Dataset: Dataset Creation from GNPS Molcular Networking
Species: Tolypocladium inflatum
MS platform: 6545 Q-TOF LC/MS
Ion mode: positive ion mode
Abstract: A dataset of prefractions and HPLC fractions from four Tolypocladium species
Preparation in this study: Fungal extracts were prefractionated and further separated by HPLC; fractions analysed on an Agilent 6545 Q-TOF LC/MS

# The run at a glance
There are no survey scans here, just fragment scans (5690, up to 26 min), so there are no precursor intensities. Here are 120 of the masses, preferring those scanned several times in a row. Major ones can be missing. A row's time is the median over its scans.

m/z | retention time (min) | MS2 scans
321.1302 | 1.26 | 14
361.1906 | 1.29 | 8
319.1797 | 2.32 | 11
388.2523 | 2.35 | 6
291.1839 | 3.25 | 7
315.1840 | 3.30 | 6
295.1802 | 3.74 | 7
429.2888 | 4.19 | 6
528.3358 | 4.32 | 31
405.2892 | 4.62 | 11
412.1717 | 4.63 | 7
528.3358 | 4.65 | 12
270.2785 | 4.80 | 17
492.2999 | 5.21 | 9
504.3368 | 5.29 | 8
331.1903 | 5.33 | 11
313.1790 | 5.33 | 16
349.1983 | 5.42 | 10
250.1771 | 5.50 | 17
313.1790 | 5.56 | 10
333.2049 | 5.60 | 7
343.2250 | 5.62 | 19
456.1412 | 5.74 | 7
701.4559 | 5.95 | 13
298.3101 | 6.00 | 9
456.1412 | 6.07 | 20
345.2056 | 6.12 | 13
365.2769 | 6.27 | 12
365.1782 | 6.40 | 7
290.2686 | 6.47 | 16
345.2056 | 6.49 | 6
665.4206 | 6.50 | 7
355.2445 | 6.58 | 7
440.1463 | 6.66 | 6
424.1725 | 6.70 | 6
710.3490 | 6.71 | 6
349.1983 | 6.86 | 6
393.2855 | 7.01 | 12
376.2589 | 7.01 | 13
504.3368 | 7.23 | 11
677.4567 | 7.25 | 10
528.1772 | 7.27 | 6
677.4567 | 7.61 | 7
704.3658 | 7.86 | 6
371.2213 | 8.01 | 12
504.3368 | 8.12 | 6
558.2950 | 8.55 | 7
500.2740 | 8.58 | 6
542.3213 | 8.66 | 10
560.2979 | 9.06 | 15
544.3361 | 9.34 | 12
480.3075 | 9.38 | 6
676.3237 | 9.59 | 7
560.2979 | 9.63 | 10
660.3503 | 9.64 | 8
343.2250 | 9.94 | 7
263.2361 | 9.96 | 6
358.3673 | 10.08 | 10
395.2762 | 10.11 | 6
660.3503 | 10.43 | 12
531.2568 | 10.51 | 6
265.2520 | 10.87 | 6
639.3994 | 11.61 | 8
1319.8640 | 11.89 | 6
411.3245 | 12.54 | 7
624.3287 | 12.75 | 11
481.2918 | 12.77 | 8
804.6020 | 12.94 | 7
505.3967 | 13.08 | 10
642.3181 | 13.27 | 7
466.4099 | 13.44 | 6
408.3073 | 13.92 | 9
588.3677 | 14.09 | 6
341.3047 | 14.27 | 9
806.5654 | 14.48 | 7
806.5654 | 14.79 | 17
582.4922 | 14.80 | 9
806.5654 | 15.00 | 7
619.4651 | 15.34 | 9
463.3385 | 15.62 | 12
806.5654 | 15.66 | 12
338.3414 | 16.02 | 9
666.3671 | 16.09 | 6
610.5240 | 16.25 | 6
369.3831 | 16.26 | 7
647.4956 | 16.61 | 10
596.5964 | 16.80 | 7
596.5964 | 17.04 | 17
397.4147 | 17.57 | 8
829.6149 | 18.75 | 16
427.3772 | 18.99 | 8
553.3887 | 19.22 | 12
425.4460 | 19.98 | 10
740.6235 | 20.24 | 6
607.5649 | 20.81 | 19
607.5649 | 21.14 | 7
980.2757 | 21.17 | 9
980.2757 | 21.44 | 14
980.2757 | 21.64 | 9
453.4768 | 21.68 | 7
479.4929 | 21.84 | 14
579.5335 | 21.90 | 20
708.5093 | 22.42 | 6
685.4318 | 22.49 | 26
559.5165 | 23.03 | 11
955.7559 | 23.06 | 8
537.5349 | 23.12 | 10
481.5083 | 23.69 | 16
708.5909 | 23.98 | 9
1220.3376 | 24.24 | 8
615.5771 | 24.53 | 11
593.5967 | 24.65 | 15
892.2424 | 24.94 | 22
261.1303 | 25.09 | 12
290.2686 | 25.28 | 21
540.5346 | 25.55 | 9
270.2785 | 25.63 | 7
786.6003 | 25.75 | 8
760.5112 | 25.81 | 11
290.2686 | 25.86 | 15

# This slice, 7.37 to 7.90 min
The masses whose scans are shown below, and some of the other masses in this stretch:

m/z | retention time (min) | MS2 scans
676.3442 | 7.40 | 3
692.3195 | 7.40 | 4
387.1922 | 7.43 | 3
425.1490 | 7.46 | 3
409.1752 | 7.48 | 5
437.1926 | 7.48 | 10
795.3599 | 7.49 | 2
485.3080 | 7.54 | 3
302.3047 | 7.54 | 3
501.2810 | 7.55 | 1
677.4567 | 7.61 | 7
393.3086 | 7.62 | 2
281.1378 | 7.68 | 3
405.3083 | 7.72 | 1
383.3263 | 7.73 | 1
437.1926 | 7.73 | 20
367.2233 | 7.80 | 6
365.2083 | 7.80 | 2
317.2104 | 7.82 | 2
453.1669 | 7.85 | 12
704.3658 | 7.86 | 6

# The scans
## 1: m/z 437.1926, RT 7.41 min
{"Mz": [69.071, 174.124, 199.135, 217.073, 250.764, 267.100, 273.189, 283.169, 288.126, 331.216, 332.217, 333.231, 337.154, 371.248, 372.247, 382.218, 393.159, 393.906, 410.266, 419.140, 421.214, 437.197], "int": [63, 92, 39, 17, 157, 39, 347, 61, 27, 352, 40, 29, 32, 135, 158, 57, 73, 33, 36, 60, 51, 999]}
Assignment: Ion formula probably C24H30NaO6+. A better scan would help confirm this. Much of the strong signal is not assigned to this ion.

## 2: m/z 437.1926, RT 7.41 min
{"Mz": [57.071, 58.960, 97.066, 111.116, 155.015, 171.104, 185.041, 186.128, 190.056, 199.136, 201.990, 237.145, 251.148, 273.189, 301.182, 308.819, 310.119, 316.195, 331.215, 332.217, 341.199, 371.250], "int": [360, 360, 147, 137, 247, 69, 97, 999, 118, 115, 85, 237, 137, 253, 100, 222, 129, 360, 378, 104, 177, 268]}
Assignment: Ion formula probably C24H30NaO6+. A better scan would help confirm this. Much of the strong signal is not assigned to this ion.

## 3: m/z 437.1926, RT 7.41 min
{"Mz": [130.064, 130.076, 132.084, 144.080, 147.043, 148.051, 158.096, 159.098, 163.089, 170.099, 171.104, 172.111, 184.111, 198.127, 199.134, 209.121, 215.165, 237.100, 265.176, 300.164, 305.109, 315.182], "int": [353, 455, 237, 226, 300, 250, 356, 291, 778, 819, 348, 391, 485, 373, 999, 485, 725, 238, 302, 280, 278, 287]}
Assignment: Ion formula probably C24H30NaO6+. A better scan would help confirm this. Much of the strong signal is not assigned to this ion.

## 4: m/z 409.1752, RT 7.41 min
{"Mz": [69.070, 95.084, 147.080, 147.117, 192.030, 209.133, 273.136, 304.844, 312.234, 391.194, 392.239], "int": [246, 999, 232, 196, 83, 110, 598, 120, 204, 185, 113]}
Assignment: Ion formula probably C19H31NaO6P+. This ion alone may not settle the call.
Assigned peaks:
- m/z 209.133 C16H17+
- m/z 147.117 C11H15+
- m/z 69.070 C5H9+

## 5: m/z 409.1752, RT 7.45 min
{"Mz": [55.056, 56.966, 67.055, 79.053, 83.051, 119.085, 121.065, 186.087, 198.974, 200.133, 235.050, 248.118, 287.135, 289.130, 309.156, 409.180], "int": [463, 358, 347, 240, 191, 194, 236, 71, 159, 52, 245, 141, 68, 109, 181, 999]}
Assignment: Fragments with one fitting formula: 121.065 C8H9O+, 119.085 C9H11+. Formula: undetermined. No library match.

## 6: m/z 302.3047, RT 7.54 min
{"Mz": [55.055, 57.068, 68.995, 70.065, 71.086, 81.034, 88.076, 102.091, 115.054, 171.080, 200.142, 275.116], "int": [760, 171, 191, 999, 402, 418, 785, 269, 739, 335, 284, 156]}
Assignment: C18H40NO2+; most likely C18H39NO2 as [M+H]+. No structure assigned.
Assigned peaks:
- m/z 102.091 C5H12NO+
- m/z 88.076 C4H10NO+
- m/z 71.086 C5H11+
- m/z 70.065 C4H8N+
- m/z 55.055 C4H7+
Structure candidates, most likely first:
- 2,2'-(Tetradecylimino)diethanol, CCCCCCCCCCCCCCN(CCO)CCO as [M+H]+ 0.41
- stearic acid, CCCCCCCCCCCCCCCCCC(=O)O as [M+NH4]+ 0.04
- not listed 0.55

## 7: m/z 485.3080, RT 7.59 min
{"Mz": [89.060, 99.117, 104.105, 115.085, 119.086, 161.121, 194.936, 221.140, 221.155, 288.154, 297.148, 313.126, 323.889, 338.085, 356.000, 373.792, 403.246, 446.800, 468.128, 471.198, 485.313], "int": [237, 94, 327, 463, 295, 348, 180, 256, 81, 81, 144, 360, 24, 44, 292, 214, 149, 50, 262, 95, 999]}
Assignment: Fragments with one fitting formula: 119.086 C9H11+, 99.117 C7H15+, 89.060 C4H9O2+. Possible markers: 89.060 (polyethylene glycol unit). Formula: undetermined. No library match.

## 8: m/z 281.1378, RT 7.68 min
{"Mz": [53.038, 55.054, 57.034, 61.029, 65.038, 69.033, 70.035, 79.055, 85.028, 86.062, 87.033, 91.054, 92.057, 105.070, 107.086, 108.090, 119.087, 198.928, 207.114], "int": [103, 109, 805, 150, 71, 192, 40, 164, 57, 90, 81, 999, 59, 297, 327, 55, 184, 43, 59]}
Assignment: The ion is C15H21O5+.
Assigned peaks:
- m/z 107.086 C8H11+ (C7H10O5 lost)
- m/z 105.070 C8H9+ (C7H12O5 lost)
- m/z 91.054 C7H7+ (C8H14O5 lost)
- m/z 85.028 C4H5O2+ (C11H16O3 lost)
- m/z 79.055 C6H7+
- m/z 69.033 C4H5O+
- m/z 65.038 C5H5+
- m/z 61.029 C2H5O2+
- m/z 57.034 C3H5O+
- m/z 55.054 C4H7+
- m/z 53.038 C4H5+

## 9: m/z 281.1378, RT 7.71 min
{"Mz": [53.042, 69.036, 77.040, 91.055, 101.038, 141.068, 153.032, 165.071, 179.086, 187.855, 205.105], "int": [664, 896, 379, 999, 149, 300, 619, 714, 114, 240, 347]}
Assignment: Ion formula probably C15H21O5+.

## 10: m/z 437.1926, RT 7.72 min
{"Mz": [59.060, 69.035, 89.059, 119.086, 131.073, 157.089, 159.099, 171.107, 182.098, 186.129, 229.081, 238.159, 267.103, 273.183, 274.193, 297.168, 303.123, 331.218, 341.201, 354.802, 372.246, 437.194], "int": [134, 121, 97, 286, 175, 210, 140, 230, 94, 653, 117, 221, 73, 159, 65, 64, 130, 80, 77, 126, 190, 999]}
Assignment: Ion formula probably C24H30NaO6+. A better scan would help confirm this. Much of the strong signal is not assigned to this ion.

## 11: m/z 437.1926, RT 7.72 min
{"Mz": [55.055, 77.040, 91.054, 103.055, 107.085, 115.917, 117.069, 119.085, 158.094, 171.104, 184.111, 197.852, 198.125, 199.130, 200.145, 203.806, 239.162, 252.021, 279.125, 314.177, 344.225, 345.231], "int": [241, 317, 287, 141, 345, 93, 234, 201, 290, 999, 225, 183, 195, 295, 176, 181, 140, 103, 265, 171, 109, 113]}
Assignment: Ion formula probably C24H30NaO6+. A better scan would help confirm this.

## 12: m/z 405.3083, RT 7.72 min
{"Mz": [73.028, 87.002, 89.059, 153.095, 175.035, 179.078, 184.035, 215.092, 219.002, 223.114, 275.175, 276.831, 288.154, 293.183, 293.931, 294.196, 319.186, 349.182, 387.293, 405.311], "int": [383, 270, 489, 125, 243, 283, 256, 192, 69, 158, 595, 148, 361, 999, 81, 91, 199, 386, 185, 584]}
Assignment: Ion formula probably C22H42N2NaO3+. This ion alone may not settle the call.
Assigned peaks:
- m/z 405.311 precursor
- m/z 293.183 C14H26N2NaO3+ (C8H16 lost)
- m/z 275.175 C14H24N2NaO2+ (C8H18O lost)
- m/z 73.028 C3H5O2+

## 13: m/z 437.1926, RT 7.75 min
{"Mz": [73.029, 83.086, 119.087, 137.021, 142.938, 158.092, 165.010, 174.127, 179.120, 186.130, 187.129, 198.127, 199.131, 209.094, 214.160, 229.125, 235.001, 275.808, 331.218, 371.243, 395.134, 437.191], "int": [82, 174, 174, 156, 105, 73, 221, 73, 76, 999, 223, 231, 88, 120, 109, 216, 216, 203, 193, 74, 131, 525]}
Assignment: Fragments with one fitting formula: 158.092 C6H12N3O2+, 83.086 C6H11+, 73.029 C3H5O2+. Formula: undetermined. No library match.

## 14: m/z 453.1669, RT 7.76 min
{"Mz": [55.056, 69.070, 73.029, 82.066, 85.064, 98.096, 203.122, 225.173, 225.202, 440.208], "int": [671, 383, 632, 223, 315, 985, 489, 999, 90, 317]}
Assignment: Fragments with one fitting formula: 82.066 C5H8N+, 73.029 C3H5O2+, 69.070 C5H9+. Formula: undetermined. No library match.

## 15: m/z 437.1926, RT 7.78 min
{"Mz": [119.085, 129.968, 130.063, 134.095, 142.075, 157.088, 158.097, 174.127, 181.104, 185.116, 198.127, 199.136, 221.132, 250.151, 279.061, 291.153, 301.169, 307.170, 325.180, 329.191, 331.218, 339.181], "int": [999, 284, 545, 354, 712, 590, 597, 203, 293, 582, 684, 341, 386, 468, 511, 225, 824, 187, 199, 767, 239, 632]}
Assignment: Ion formula probably C24H30NaO6+. A better scan would help confirm this. Much of the strong signal is not assigned to this ion.

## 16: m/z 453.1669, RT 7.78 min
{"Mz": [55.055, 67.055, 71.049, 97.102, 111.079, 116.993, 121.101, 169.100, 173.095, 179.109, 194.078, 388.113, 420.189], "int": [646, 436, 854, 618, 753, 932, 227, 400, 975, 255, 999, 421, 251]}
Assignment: Fragments with one fitting formula: 121.101 C9H13+, 97.102 C7H13+, 67.055 C5H7+, 55.055 C4H7+. Formula: undetermined. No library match.

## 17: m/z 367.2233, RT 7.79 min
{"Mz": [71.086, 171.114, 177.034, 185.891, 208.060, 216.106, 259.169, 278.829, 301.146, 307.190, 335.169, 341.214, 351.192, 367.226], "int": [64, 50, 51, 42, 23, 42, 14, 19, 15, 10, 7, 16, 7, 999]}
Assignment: Fragments with one fitting formula: 171.114 C8H15N2O2+, 71.086 C5H11+. Formula: undetermined. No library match.

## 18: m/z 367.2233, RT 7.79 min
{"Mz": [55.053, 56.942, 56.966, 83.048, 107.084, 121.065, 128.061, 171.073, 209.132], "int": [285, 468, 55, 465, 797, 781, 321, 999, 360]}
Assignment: Ion formula probably C22H32NaO3+.

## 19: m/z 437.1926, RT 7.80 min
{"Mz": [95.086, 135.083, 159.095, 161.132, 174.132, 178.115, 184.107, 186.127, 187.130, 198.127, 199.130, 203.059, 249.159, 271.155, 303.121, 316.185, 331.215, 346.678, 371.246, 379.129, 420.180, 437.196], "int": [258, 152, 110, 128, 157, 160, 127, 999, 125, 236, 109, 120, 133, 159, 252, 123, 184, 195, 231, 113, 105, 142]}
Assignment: Ion formula probably C24H30NaO6+. A better scan would help confirm this. Much of the strong signal is not assigned to this ion.

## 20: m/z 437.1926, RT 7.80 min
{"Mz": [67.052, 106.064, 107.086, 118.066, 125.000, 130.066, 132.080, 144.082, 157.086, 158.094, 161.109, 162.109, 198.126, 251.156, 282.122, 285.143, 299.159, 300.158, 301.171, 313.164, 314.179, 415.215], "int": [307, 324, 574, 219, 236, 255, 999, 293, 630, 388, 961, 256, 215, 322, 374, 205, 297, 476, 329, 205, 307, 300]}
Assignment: Ion formula probably C24H30NaO6+. A better scan would help confirm this. Much of the strong signal is not assigned to this ion.

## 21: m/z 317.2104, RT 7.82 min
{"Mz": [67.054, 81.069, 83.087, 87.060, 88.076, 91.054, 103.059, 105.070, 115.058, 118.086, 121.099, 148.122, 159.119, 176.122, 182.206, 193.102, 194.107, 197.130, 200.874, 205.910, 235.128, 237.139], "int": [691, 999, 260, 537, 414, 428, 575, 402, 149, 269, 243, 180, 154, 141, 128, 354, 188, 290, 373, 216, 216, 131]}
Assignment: The ion is C20H29O3+. Much of the strong signal is not assigned to this ion.

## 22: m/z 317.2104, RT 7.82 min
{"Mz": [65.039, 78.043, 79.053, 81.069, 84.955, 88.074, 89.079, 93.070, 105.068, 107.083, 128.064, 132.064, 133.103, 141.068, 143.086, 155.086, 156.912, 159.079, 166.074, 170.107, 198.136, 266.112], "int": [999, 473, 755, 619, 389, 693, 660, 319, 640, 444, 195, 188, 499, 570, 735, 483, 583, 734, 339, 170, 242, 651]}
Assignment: The ion is C20H29O3+. Much of the strong signal is not assigned to this ion.

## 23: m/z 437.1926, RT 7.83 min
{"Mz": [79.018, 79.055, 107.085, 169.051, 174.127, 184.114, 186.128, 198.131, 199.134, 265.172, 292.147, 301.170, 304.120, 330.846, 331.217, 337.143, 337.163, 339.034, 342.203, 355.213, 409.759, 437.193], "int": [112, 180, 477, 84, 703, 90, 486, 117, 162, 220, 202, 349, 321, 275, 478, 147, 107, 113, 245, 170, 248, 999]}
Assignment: Ion formula probably C24H30NaO6+. A better scan would help confirm this. Much of the strong signal is not assigned to this ion.

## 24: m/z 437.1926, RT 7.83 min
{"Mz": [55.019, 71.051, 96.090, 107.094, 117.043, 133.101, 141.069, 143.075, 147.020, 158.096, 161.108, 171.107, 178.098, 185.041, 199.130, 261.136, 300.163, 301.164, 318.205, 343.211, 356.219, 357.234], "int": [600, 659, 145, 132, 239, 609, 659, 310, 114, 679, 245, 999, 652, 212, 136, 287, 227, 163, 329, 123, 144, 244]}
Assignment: Ion formula probably C24H30NaO6+. A better scan would help confirm this. Much of the strong signal is not assigned to this ion.

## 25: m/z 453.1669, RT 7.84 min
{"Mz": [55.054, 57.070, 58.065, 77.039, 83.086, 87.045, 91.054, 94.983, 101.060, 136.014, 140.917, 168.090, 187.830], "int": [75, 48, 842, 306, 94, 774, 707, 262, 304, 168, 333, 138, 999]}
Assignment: Fragments with one fitting formula: 101.060 C5H9O2+, 91.054 C7H7+, 83.086 C6H11+, 77.039 C6H5+, 58.065 C3H8N+, 55.054 C4H7+. Possible markers: 91.054 (benzyl or tropylium). Formula: undetermined. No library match.

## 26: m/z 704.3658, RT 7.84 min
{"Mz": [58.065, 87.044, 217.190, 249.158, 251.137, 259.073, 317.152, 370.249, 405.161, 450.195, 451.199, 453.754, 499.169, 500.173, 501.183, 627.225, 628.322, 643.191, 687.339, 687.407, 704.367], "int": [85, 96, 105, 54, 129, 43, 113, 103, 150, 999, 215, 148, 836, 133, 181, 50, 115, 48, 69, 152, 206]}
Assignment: Fragments with one fitting formula: 87.044 C4H7O2+, 58.065 C3H8N+. Formula: undetermined. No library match.

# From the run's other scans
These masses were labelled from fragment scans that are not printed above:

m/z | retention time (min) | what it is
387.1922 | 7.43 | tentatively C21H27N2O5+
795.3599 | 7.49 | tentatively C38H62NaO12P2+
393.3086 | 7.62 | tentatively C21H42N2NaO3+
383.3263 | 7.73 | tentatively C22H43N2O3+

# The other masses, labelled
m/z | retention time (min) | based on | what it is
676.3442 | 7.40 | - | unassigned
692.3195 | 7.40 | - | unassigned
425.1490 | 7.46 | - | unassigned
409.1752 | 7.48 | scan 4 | tentatively C19H31NaO6P+
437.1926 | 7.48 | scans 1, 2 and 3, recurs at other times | tentatively C24H30NaO6+ (the spectrum may be mixed) (perhaps background, or a peak's tail)
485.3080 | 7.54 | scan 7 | unassigned
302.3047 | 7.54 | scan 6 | probably C18H39NO2 [M+H]+
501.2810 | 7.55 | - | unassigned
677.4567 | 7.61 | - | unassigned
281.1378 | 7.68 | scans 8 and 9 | C15H21O5+
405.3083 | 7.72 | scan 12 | tentatively C22H42N2NaO3+
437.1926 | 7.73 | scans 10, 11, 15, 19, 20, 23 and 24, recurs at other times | tentatively C24H30NaO6+ (the spectrum may be mixed) (perhaps background, or a peak's tail)
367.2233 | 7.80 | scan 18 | tentatively C22H32NaO3+
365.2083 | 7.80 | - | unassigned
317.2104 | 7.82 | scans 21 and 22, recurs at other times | probably C20H29O3+ (the spectrum may be mixed) (perhaps background, or a peak's tail)
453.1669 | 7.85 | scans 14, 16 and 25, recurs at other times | unassigned (perhaps background, or a peak's tail)
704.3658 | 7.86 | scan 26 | unassigned